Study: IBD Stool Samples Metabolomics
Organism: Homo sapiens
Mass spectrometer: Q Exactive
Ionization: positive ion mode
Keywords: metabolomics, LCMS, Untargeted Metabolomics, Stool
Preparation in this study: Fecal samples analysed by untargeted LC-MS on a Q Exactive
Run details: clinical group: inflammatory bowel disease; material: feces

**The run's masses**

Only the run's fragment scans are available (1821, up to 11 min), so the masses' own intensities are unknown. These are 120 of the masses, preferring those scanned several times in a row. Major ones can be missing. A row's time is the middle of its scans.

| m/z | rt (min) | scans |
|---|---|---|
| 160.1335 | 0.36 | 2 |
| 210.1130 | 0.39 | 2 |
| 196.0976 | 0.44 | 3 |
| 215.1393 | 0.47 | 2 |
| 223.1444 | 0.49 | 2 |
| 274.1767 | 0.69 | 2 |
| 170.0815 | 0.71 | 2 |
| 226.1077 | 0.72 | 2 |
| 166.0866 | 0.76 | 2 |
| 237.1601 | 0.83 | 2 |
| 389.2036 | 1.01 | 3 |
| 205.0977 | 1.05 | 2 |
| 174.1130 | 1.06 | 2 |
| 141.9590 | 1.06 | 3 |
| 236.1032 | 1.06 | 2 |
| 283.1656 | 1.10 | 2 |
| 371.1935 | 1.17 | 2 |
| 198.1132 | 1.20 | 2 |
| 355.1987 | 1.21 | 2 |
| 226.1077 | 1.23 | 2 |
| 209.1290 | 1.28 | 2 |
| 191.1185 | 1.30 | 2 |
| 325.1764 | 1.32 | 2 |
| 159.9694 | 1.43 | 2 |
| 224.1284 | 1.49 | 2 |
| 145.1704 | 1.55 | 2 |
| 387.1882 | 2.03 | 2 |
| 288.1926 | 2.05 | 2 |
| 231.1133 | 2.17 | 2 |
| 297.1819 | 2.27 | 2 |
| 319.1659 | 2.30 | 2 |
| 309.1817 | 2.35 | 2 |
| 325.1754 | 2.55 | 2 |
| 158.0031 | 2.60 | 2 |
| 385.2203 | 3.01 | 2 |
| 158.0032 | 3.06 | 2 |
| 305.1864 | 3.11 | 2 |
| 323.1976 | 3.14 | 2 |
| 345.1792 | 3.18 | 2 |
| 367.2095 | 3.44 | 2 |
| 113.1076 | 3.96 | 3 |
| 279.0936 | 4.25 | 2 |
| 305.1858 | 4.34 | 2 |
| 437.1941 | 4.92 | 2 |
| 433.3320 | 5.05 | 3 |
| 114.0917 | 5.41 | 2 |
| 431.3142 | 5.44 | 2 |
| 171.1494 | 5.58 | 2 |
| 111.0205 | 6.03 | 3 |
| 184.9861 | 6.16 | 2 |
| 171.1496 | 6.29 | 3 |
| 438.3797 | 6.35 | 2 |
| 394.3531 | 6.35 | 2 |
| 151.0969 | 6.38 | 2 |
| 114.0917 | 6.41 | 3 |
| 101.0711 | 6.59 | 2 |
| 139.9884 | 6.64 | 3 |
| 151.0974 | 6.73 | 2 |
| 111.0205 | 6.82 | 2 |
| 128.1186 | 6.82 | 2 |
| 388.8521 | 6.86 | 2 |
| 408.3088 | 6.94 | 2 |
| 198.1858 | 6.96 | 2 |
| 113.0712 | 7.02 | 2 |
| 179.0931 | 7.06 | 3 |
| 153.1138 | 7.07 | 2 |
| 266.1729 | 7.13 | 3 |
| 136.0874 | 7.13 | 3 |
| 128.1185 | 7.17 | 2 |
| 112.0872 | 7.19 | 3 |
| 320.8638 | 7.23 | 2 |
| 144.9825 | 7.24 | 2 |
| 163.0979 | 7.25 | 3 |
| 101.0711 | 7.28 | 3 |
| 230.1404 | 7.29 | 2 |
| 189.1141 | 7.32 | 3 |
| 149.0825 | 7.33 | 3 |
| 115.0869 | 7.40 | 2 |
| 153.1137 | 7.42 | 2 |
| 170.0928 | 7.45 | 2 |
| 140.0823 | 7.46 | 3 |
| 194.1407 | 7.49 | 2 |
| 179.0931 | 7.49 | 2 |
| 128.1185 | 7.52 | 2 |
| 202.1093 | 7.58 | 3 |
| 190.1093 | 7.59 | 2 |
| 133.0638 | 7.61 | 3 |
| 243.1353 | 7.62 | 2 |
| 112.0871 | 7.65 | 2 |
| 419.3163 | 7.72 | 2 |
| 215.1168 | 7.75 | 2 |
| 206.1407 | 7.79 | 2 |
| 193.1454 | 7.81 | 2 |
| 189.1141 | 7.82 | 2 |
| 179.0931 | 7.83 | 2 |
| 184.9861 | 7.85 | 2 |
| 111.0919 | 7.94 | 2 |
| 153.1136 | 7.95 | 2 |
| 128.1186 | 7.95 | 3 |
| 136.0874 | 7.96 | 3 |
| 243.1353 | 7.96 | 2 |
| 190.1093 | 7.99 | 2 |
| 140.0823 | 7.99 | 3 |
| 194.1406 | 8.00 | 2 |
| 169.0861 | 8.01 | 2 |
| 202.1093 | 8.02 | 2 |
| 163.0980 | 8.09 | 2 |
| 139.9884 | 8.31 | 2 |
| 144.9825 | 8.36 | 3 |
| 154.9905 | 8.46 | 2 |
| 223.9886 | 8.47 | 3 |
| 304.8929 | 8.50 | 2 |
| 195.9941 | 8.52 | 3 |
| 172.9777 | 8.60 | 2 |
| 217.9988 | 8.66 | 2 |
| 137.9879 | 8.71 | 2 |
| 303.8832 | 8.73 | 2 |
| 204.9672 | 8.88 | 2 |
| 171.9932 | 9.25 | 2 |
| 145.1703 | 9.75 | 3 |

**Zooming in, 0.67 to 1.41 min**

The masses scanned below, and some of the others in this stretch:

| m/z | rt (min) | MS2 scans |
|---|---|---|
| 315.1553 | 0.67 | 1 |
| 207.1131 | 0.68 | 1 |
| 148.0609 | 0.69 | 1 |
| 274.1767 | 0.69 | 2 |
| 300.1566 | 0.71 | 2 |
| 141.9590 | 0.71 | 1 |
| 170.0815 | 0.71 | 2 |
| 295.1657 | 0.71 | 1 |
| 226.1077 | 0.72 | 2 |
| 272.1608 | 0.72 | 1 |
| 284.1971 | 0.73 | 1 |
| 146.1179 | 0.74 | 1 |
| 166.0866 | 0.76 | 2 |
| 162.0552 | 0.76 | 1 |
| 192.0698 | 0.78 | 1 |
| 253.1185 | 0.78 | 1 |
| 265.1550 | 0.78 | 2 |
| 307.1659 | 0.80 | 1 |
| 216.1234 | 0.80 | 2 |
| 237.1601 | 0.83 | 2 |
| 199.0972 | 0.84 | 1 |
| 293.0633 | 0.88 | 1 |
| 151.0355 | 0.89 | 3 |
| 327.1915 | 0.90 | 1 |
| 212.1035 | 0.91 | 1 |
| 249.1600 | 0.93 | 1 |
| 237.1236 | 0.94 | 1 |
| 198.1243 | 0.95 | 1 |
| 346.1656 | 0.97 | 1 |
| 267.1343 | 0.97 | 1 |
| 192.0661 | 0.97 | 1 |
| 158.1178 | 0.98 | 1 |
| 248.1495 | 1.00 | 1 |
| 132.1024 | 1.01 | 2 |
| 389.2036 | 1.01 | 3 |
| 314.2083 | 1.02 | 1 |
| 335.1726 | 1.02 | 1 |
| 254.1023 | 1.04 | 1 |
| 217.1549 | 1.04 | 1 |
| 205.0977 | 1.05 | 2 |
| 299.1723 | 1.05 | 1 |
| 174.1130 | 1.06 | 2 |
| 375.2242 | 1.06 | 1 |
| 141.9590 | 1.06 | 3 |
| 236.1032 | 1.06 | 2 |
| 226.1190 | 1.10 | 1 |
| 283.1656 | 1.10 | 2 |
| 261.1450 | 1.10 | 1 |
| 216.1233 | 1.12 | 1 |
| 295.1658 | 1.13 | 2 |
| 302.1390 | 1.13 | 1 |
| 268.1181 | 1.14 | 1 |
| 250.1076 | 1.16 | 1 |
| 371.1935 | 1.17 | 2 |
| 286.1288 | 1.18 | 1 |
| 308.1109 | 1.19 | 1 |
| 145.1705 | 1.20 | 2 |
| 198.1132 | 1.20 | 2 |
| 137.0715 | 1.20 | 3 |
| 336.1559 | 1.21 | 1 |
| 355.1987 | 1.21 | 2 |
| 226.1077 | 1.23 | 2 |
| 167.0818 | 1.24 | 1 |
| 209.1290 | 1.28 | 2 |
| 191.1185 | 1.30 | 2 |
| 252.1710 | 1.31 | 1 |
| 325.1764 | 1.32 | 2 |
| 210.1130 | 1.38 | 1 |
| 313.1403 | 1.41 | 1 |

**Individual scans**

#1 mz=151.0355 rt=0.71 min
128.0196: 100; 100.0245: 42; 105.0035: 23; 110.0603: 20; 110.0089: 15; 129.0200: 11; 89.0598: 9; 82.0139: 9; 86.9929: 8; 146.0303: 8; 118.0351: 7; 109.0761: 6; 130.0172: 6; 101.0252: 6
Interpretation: Reads as magnesium adduct ion (MgC5H7N2O2+).

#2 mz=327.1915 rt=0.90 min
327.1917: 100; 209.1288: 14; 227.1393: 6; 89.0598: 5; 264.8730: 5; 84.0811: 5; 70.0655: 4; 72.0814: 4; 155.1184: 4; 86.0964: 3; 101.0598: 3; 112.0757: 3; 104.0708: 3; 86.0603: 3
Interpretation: Ion formula probably C16H27N2O5+.
Chance of each structure for C16H26N2O5 [M+H]+:
CC(C)(C)OC(=O)N1CCC(C(=O)N2CCCC2C(=O)O)CC1: 0.31
CC(C)(C)OC(=O)N1CCCC1C(=O)N1CCC(C(=O)O)CC1: 0.04
not listed: 0.65
Fragment ions:
m/z 70.0655 C4H8N+
m/z 72.0814 C4H10N+
m/z 84.0811 C5H10N+
m/z 86.0603 C4H8NO+
m/z 86.0964 C5H12N+
m/z 89.0598 C4H9O2+
m/z 101.0598 C5H9O2+
m/z 104.0708 C4H10NO2+
m/z 112.0757 C6H10NO+
m/z 155.1184 C8H15N2O+
m/z 209.1288 C11H17N2O2+
m/z 227.1393 C11H19N2O3+
m/z 327.1917 C16H27N2O5+ precursor

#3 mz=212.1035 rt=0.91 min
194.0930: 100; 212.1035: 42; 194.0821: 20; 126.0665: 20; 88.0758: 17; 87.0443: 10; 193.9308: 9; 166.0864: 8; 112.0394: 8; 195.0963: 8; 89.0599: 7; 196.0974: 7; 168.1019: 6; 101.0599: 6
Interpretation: Likely formula C9H13N3O3 ([M+H]+, ion C9H14N3O3+). This scan alone may not settle the call.
Fragment ions:
m/z 87.0443 C4H7O2+
m/z 88.0758 C4H10NO+
m/z 89.0599 C4H9O2+
m/z 101.0599 C5H9O2+
m/z 112.0394 C5H6NO2+
m/z 126.0665 C5H8N3O+ (C4H6O2 lost)
m/z 194.0930 C9H12N3O2+ (H2O lost)
m/z 212.1035 C9H14N3O3+ precursor

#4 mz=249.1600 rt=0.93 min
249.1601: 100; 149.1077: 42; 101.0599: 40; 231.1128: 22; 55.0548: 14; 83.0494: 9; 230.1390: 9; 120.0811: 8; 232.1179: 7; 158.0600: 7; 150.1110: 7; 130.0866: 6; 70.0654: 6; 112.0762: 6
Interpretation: Ion formula probably C14H21N2O2+. Another ion of the same compound would help confirm this.
Fragment ions:
m/z 55.0548 C4H7+
m/z 70.0654 C4H8N+
m/z 83.0494 C5H7O+
m/z 101.0599 C5H9O2+
m/z 112.0762 C6H10NO+
m/z 120.0811 C8H10N+
m/z 130.0866 C6H12NO2+
m/z 149.1077 C9H13N2+
m/z 249.1601 C14H21N2O2+ precursor

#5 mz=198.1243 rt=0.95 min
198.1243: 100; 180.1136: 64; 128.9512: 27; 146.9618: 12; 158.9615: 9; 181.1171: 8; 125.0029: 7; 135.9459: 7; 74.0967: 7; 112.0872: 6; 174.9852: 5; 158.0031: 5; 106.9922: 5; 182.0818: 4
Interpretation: Ion formula probably C9H16N3O2+.

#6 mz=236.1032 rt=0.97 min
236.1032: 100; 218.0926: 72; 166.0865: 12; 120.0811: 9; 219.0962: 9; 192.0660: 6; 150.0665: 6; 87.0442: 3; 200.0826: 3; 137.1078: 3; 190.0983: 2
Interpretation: Likely formula C11H13N3O3 ([M+H]+, ion C11H14N3O3+). Class: Carboxylic acids and derivatives.
Chance of each structure for C11H13N3O3 [M+H]+:
4-[(2-oxo-1,3-dihydrobenzimidazol-5-yl)amino]butanoic acid, O=C(O)CCCNc1ccc2[nH]c(=O)[nH]c2c1: 0.49
not listed: 0.51
Fragment ions:
m/z 87.0442 C4H7O2+
m/z 120.0811 C8H10N+
m/z 150.0665 C7H8N3O+ (C4H6O2 lost)
m/z 166.0865 C9H12NO2+ (C2H2N2O lost)
m/z 192.0660 C10H10NO3+ (CH4N2 lost)
m/z 200.0826 C11H10N3O+ (2 H2O lost)
m/z 218.0926 C11H12N3O2+ (H2O lost)
m/z 236.1032 C11H14N3O3+ precursor

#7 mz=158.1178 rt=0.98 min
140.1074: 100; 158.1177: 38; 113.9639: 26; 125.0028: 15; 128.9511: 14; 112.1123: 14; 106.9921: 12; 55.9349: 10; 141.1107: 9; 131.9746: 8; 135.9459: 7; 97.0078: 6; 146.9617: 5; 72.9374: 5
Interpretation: Composition C8H16NO2+; not identified further.
Fragment ions:
m/z 112.1123 C7H14N+ (CH2O2 lost)
m/z 140.1074 C8H14NO+ (H2O lost)
m/z 158.1177 C8H16NO2+ precursor

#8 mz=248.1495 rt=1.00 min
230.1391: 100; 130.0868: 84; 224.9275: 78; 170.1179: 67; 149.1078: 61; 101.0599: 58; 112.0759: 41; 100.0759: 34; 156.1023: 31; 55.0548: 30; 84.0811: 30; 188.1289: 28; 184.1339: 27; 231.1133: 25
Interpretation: Likely formula C11H21NO5 ([M+H]+, ion C11H22NO5+).
Fragment ions:
m/z 55.0548 C4H7+
m/z 84.0811 C5H10N+
m/z 100.0759 C5H10NO+
m/z 101.0599 C5H9O2+
m/z 112.0759 C6H10NO+
m/z 130.0868 C6H12NO2+
m/z 156.1023 C8H14NO2+ (C3H8O3 lost)
m/z 170.1179 C9H16NO2+ (C2H6O3 lost)
m/z 184.1339 C10H18NO2+ (CH2O2 + H2O lost)
m/z 188.1289 C9H18NO3+ (C2H4O2 lost)
m/z 230.1391 C11H20NO4+ (H2O lost)

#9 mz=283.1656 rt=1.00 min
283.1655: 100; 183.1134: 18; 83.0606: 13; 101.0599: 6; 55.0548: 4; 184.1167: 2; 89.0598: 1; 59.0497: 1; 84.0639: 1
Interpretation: Ion formula probably C14H23N2O4+.
Chance of each structure for C14H23N2O4 [M]+:
Cc1n(CCCCC(=O)O)cc[n+]1CCCCC(=O)O (in silico): 0.16
not listed: 0.84
Fragment ions:
m/z 55.0548 C4H7+
m/z 83.0606 C4H7N2+
m/z 101.0599 C5H9O2+
m/z 183.1134 C9H15N2O2+
m/z 283.1655 C14H23N2O4+ precursor

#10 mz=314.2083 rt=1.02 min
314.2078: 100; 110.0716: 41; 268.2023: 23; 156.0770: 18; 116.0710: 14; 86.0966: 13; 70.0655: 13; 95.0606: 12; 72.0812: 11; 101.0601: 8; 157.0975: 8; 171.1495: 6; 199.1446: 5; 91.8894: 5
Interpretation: Composition C15H28N3O4+; not identified further.
Fragment ions:
m/z 70.0655 C4H8N+
m/z 72.0812 C4H10N+
m/z 86.0966 C5H12N+
m/z 95.0606 C5H7N2+
m/z 101.0601 C5H9O2+
m/z 110.0716 C5H8N3+
m/z 116.0710 C5H10NO2+
m/z 156.0770 C6H10N3O2+
m/z 157.0975 C7H13N2O2+
m/z 171.1495 C9H19N2O+
m/z 199.1446 C10H19N2O2+
m/z 268.2023 C14H26N3O2+ (CH2O2 lost)
m/z 314.2078 C15H28N3O4+ precursor

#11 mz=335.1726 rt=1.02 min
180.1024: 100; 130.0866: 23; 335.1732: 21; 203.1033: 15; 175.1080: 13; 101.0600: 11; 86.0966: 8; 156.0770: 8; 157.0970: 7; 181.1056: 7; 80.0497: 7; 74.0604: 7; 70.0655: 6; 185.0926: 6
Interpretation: Formula candidates: C16H23N4O4+ 0.33. Low-mass fragments fit 156.0770 C6H10N3O2+, 130.0866 C6H12NO2+, 101.0600 C5H9O2+, 86.0966 C5H12N+, 80.0497 C5H6N+, 74.0604 C3H8NO+, 70.0655 C4H8N+.

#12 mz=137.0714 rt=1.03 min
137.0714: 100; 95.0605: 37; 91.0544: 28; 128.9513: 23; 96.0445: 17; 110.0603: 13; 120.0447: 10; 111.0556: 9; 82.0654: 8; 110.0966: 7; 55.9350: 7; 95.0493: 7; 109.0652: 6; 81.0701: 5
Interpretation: Composition C7H9N2O+; not identified further.
Fragment ions:
m/z 81.0701 C6H9+ (CN2O lost)
m/z 82.0654 C5H8N+ (C2HNO lost)
m/z 95.0493 C6H7O+ (CH2N2 lost)
m/z 95.0605 C5H7N2+ (C2H2O lost)
m/z 96.0445 C5H6NO+ (C2H3N lost)
m/z 110.0603 C6H8NO+ (HCN lost)
m/z 111.0556 C5H7N2O+ (C2H2 lost)
m/z 120.0447 C7H6NO+ (NH3 lost)
m/z 137.0714 C7H9N2O+ precursor

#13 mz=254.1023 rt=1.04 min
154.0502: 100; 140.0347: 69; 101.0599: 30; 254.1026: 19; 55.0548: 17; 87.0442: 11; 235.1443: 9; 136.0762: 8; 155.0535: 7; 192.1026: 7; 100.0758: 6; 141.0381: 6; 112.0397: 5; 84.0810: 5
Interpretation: Composition C12H16NO5+; not identified further.
Fragment ions:
m/z 55.0548 C4H7+
m/z 84.0810 C5H10N+
m/z 87.0442 C4H7O2+
m/z 100.0758 C5H10NO+
m/z 101.0599 C5H9O2+
m/z 112.0397 C5H6NO2+
m/z 136.0762 C8H10NO+
m/z 140.0347 C6H6NO3+
m/z 154.0502 C7H8NO3+
m/z 192.1026 C11H14NO2+ (CH2O3 lost)
m/z 254.1026 C12H16NO5+ precursor

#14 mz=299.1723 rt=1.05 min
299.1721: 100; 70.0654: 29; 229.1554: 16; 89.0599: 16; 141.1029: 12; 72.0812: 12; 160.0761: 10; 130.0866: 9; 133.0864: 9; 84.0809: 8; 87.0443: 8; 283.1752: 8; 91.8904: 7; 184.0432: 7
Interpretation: Ion formula probably C13H23N4O4+. Another ion of the same compound would help confirm this.
Fragment ions:
m/z 70.0654 C4H8N+
m/z 72.0812 C4H10N+
m/z 84.0809 C5H10N+
m/z 87.0443 C4H7O2+
m/z 89.0599 C4H9O2+
m/z 130.0866 C6H12NO2+
m/z 133.0864 C6H13O3+
m/z 141.1029 C7H13N2O+
m/z 160.0761 C10H10NO+
m/z 229.1554 C11H21N2O3+ (C2H2N2O lost)
m/z 299.1721 C13H23N4O4+ precursor

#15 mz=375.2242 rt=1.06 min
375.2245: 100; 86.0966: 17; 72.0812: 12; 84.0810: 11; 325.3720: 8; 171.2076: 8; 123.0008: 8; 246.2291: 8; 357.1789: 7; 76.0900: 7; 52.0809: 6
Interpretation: Ion formula probably C16H31N4O6+. Another ion of the same compound would help confirm this.

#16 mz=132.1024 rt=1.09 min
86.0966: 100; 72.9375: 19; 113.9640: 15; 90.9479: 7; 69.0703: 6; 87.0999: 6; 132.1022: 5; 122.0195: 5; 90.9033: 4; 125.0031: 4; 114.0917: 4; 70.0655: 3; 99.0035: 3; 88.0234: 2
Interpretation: Likely formula C6H13NO2 ([M+H]+, ion C6H14NO2+).
Chance of each structure for C6H13NO2 [M+H]+:
Leucine, CC(C)CC(N)C(=O)O: 0.29
Isoleucine, CCC(C)C(N)C(=O)O: 0.12
Norleucine, CCCCC(N)C(=O)O: 0.05
not listed: 0.54
Fragment ions:
m/z 69.0703 C5H9+ (CH5NO2 lost)
m/z 86.0966 C5H12N+ (CH2O2 lost)
m/z 132.1022 C6H14NO2+ precursor

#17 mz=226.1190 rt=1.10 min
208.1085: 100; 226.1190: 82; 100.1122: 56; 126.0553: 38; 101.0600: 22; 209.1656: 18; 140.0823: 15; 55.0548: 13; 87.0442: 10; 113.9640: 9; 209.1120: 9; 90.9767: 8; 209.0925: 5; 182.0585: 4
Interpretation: Likely formula C10H15N3O3 ([M+H]+, ion C10H16N3O3+).
Chance of each structure for C10H15N3O3 [M+H]+:
O=C(O)CCCn1nc2n(c1=O)CCCC2: 0.07
4-[(4-methoxy-6-methylpyrimidin-2-yl)amino]butanoic acid, COc1cc(C)nc(NCCCC(=O)O)n1: 0.07
not listed: 0.86
Fragment ions:
m/z 55.0548 C4H7+
m/z 87.0442 C4H7O2+
m/z 100.1122 C6H14N+
m/z 101.0600 C5H9O2+
m/z 126.0553 C6H8NO2+
m/z 140.0823 C6H10N3O+ (C4H6O2 lost)
m/z 208.1085 C10H14N3O2+ (H2O lost)
m/z 209.0925 C10H13N2O3+ (NH3 lost)
m/z 226.1190 C10H16N3O3+ precursor

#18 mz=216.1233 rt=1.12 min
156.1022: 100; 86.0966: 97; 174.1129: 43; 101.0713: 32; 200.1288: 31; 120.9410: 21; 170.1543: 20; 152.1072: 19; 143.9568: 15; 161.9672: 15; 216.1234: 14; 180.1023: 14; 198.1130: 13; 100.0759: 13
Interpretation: Likely formula C10H17NO4 ([M+H]+, ion C10H18NO4+).
Fragment ions:
m/z 86.0966 C5H12N+
m/z 100.0759 C5H10NO+
m/z 152.1072 C9H14NO+ (CH2O2 + H2O lost)
m/z 156.1022 C8H14NO2+ (C2H4O2 lost)
m/z 174.1129 C8H16NO3+ (C2H2O lost)
m/z 180.1023 C10H14NO2+ (2 H2O lost)
m/z 198.1130 C10H16NO3+ (H2O lost)
m/z 216.1234 C10H18NO4+ precursor

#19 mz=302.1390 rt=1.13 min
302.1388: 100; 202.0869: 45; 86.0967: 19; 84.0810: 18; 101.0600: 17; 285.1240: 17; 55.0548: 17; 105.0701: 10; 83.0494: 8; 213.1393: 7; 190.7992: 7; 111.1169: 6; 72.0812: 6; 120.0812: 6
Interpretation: Ion formula probably C17H20NO4+. The call may need more than this one scan.
Chance of each structure for C17H19NO4 [M+H]+:
CC(=O)C(=Cc1ccc2c(c1)OCO2)C(=O)N1CCCCC1 (in silico): 0.11
not listed: 0.89
Fragment ions:
m/z 55.0548 C4H7+
m/z 72.0812 C4H10N+
m/z 83.0494 C5H7O+
m/z 84.0810 C5H10N+
m/z 86.0967 C5H12N+
m/z 101.0600 C5H9O2+
m/z 105.0701 C8H9+
m/z 111.1169 C8H15+
m/z 120.0812 C8H10N+
m/z 202.0869 C12H12NO2+
m/z 302.1388 C17H20NO4+ precursor

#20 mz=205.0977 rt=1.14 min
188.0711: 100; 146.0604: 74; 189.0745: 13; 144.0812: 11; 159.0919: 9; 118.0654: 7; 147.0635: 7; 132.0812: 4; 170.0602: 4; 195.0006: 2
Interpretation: Putatively Tryptophan (C11H12N2O2, [M+H]+): NC(Cc1c[nH]c2ccccc12)C(=O)O The spectrum does not separate it from O=C(O)CNCc1c[nH]c2ccccc12.
Fragment ions:
m/z 118.0654 C8H8N+ (C3H5NO2 lost)
m/z 132.0812 C9H10N+ (C2H3NO2 lost)
m/z 144.0812 C10H10N+ (CH3NO2 lost)
m/z 146.0604 C9H8NO+ (C2H5NO lost)
m/z 159.0919 C10H11N2+ (CH2O2 lost)
m/z 170.0602 C11H8NO+ (H2O + NH3 lost)
m/z 188.0711 C11H10NO2+ (NH3 lost)

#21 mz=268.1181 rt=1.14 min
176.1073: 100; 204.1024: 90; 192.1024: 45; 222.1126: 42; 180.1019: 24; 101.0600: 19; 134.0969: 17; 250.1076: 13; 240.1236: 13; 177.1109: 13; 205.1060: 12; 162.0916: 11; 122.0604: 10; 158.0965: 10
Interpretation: Composition C13H18NO5+; not identified further.
Fragment ions:
m/z 101.0600 C5H9O2+
m/z 122.0604 C7H8NO+
m/z 134.0969 C9H12N+
m/z 158.0965 C11H12N+
m/z 162.0916 C10H12NO+
m/z 176.1073 C11H14NO+ (C2H4O4 lost)
m/z 180.1019 C10H14NO2+ (C3H4O3 lost)
m/z 192.1024 C11H14NO2+ (C2H4O3 lost)
m/z 204.1024 C12H14NO2+ (CH2O2 + H2O lost)
m/z 222.1126 C12H16NO3+ (CH2O2 lost)
m/z 240.1236 C12H18NO4+ (CO lost)
m/z 250.1076 C13H16NO4+ (H2O lost)

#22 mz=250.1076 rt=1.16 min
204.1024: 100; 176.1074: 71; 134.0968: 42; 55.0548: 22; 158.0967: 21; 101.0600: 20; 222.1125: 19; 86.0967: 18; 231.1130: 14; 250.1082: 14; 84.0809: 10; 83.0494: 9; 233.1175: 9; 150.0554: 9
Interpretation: Composition C13H16NO4+; not identified further.
Fragment ions:
m/z 55.0548 C4H7+
m/z 83.0494 C5H7O+
m/z 84.0809 C5H10N+
m/z 86.0967 C5H12N+
m/z 101.0600 C5H9O2+
m/z 134.0968 C9H12N+
m/z 150.0554 C8H8NO2+
m/z 158.0967 C11H12N+ (C2H4O4 lost)
m/z 176.1074 C11H14NO+ (C2H2O3 lost)
m/z 204.1024 C12H14NO2+ (CH2O2 lost)
m/z 222.1125 C12H16NO3+ (CO lost)
m/z 250.1082 C13H16NO4+ precursor

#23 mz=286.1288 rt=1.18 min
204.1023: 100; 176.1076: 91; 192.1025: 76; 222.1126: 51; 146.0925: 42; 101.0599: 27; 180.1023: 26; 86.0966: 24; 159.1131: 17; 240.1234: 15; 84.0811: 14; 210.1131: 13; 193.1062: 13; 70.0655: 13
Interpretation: Likely formula C13H19NO6 ([M+H]+, ion C13H20NO6+).
Fragment ions:
m/z 70.0655 C4H8N+
m/z 84.0811 C5H10N+
m/z 86.0966 C5H12N+
m/z 101.0599 C5H9O2+
m/z 176.1076 C11H14NO+
m/z 180.1023 C10H14NO2+
m/z 192.1025 C11H14NO2+ (C2H6O4 lost)
m/z 204.1023 C12H14NO2+
m/z 210.1131 C11H16NO3+ (C2H4O3 lost)
m/z 222.1126 C12H16NO3+ (CH2O2 + H2O lost)
m/z 240.1234 C12H18NO4+ (CH2O2 lost)

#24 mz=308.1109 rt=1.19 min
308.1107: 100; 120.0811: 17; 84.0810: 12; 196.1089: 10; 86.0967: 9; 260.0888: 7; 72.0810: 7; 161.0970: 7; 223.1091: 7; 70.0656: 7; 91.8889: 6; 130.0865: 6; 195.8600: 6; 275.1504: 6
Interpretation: Elutes with scan 23, and the two masses fit one molecule, C13H19NO6, as [M+H]+ there and [M+Na]+ here. The ion is then C13H19NNaO6+.
Fragment ions:
m/z 70.0656 C4H8N+
m/z 72.0810 C4H10N+
m/z 84.0810 C5H10N+
m/z 86.0967 C5H12N+
m/z 120.0811 C8H10N+
m/z 130.0865 C6H12NO2+
m/z 161.0970 C11H13O+
m/z 196.1089 C11H16O3+•
m/z 308.1107 C13H19NNaO6+ precursor

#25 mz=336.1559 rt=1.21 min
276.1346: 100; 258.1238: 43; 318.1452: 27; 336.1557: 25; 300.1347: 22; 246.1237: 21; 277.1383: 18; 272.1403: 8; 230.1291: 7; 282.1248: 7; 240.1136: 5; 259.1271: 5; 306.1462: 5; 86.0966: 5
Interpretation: Likely formula C16H21N3O5 ([M+H]+, ion C16H22N3O5+).
Fragment ions:
m/z 86.0966 C5H12N+
m/z 230.1291 C13H16N3O+
m/z 240.1136 C14H14N3O+
m/z 246.1237 C13H16N3O2+ (C3H6O3 lost)
m/z 258.1238 C14H16N3O2+ (C2H6O3 lost)
m/z 272.1403 C15H18N3O2+ (CH2O2 + H2O lost)
m/z 276.1346 C14H18N3O3+ (C2H4O2 lost)
m/z 282.1248 C16H16N3O2+ (3 H2O lost)
m/z 300.1347 C16H18N3O3+ (2 H2O lost)
m/z 306.1462 C15H20N3O4+ (CH2O lost)
m/z 318.1452 C16H20N3O4+ (H2O lost)
m/z 336.1557 C16H22N3O5+ precursor

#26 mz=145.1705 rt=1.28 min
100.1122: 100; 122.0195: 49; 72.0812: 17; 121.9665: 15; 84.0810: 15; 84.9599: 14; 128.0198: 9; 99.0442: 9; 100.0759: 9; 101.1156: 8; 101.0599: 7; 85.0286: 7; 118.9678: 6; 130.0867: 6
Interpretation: Likely formula C8H20N2 ([M+H]+, ion C8H21N2+).
Fragment ions:
m/z 72.0812 C4H10N+ (C4H11N lost)
m/z 100.1122 C6H14N+ (C2H7N lost)

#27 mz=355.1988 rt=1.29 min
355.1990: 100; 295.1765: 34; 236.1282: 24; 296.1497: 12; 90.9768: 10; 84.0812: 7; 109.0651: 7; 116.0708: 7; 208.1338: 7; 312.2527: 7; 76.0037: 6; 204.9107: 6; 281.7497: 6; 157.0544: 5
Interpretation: Low-mass fragments fit 116.0708 C5H10NO2+, 109.0651 C7H9O+, 84.0812 C5H10N+. Often a marker: 84.0812 (lysine or pipecolate immonium); isomers are possible.

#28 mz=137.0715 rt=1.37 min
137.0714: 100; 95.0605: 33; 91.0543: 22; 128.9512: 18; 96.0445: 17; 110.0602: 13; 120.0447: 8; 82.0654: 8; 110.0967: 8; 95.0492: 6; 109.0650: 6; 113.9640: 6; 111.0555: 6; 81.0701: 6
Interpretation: Composition C7H9N2O+; not identified further.
Fragment ions:
m/z 81.0701 C6H9+ (CN2O lost)
m/z 82.0654 C5H8N+ (C2HNO lost)
m/z 95.0492 C6H7O+ (CH2N2 lost)
m/z 95.0605 C5H7N2+ (C2H2O lost)
m/z 96.0445 C5H6NO+ (C2H3N lost)
m/z 110.0602 C6H8NO+ (HCN lost)
m/z 111.0555 C5H7N2O+ (C2H2 lost)
m/z 120.0447 C7H6NO+ (NH3 lost)
m/z 137.0714 C7H9N2O+ precursor

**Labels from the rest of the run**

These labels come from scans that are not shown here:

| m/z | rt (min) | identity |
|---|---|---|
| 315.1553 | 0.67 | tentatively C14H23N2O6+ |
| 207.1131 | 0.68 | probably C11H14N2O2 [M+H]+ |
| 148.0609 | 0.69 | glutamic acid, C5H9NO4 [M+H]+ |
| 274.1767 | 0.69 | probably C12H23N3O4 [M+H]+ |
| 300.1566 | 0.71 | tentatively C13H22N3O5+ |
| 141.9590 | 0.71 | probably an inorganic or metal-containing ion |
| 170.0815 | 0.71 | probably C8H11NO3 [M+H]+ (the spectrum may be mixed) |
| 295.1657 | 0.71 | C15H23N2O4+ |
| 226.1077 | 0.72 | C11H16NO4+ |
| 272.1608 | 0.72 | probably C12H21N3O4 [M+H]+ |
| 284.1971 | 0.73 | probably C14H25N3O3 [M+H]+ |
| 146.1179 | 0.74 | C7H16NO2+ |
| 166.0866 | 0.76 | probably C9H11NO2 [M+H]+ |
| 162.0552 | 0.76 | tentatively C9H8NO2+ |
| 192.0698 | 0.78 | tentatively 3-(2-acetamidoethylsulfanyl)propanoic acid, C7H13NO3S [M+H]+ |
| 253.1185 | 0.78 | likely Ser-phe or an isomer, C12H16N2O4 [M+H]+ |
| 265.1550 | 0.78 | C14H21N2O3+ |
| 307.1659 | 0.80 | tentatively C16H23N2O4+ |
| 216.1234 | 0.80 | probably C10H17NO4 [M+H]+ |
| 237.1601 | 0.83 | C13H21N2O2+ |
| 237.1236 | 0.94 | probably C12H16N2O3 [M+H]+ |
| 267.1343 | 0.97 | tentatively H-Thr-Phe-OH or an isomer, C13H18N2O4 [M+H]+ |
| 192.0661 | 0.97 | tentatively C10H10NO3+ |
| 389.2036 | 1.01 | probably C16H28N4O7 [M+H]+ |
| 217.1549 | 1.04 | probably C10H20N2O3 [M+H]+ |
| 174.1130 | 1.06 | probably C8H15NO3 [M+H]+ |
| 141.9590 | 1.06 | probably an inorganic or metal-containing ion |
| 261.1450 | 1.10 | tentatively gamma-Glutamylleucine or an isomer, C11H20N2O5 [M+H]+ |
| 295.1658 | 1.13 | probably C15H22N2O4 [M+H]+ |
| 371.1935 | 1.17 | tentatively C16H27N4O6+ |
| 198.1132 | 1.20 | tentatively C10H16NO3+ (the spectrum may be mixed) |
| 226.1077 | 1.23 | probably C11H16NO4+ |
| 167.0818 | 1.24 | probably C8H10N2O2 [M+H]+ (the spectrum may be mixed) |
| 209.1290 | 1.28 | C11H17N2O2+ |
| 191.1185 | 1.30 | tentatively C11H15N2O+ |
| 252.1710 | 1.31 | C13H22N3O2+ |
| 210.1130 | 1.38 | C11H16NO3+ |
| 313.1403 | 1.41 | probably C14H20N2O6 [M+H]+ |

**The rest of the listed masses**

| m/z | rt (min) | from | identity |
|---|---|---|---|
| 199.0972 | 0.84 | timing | probably [M+H-NH3]+ of the molecule that gives 216.1234 (C10H17NO4) |
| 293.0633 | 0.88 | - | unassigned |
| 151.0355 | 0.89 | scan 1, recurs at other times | probably a magnesium adduct ion (perhaps background, or a peak's tail) |
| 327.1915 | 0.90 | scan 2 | tentatively C16H27N2O5+ |
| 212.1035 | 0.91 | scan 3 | probably C9H13N3O3 [M+H]+ |
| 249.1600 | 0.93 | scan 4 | tentatively C14H21N2O2+ |
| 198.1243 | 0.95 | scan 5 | tentatively C9H16N3O2+ |
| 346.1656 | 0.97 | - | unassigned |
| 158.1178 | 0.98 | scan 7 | C8H16NO2+ |
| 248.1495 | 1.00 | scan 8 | probably C11H21NO5 [M+H]+ |
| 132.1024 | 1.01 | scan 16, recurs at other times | probably C6H13NO2 [M+H]+ (perhaps background, or a peak's tail) |
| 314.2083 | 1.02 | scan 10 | C15H28N3O4+ |
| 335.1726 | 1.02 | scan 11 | unassigned |
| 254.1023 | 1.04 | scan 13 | C12H16NO5+ |
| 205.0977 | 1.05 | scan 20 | putatively Tryptophan or an isomer, C11H12N2O2 [M+H]+ |
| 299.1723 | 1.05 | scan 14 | tentatively C13H23N4O4+ |
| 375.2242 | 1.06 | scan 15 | tentatively C16H31N4O6+ |
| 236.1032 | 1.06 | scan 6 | probably C11H13N3O3 [M+H]+ |
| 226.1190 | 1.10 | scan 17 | probably C10H15N3O3 [M+H]+ |
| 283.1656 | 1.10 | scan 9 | tentatively C14H23N2O4+ |
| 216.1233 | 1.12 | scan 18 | probably C10H17NO4 [M+H]+ |
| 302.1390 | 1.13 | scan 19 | tentatively C17H20NO4+ |
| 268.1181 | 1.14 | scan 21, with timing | probably [M+H-H2O]+ of the molecule that gives 286.1288 (C13H19NO6) |
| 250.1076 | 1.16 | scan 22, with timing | probably [M+H-2H2O]+ of the molecule that gives 286.1288 (C13H19NO6) |
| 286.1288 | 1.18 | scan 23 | probably C13H19NO6 [M+H]+ |
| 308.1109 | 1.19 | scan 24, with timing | probably [M+Na]+ of the molecule that gives 286.1288 (C13H19NO6) |
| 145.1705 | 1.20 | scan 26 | probably C8H20N2 [M+H]+ |
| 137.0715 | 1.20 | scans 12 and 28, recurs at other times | C7H9N2O+ (perhaps background, or a peak's tail) |
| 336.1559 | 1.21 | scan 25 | probably C16H21N3O5 [M+H]+ |
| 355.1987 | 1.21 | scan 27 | unassigned |
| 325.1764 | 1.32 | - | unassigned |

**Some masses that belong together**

- At 0.80 min, 2 masses probably come from one molecule, C10H17NO4: 216.1234 [M+H]+ and 199.0972 [M+H-NH3]+.
- At 1.18 min, 4 masses probably come from one molecule, C13H19NO6: 286.1288 [M+H]+, 308.1109 [M+Na]+, 268.1181 [M+H-H2O]+ and 250.1076 [M+H-2H2O]+.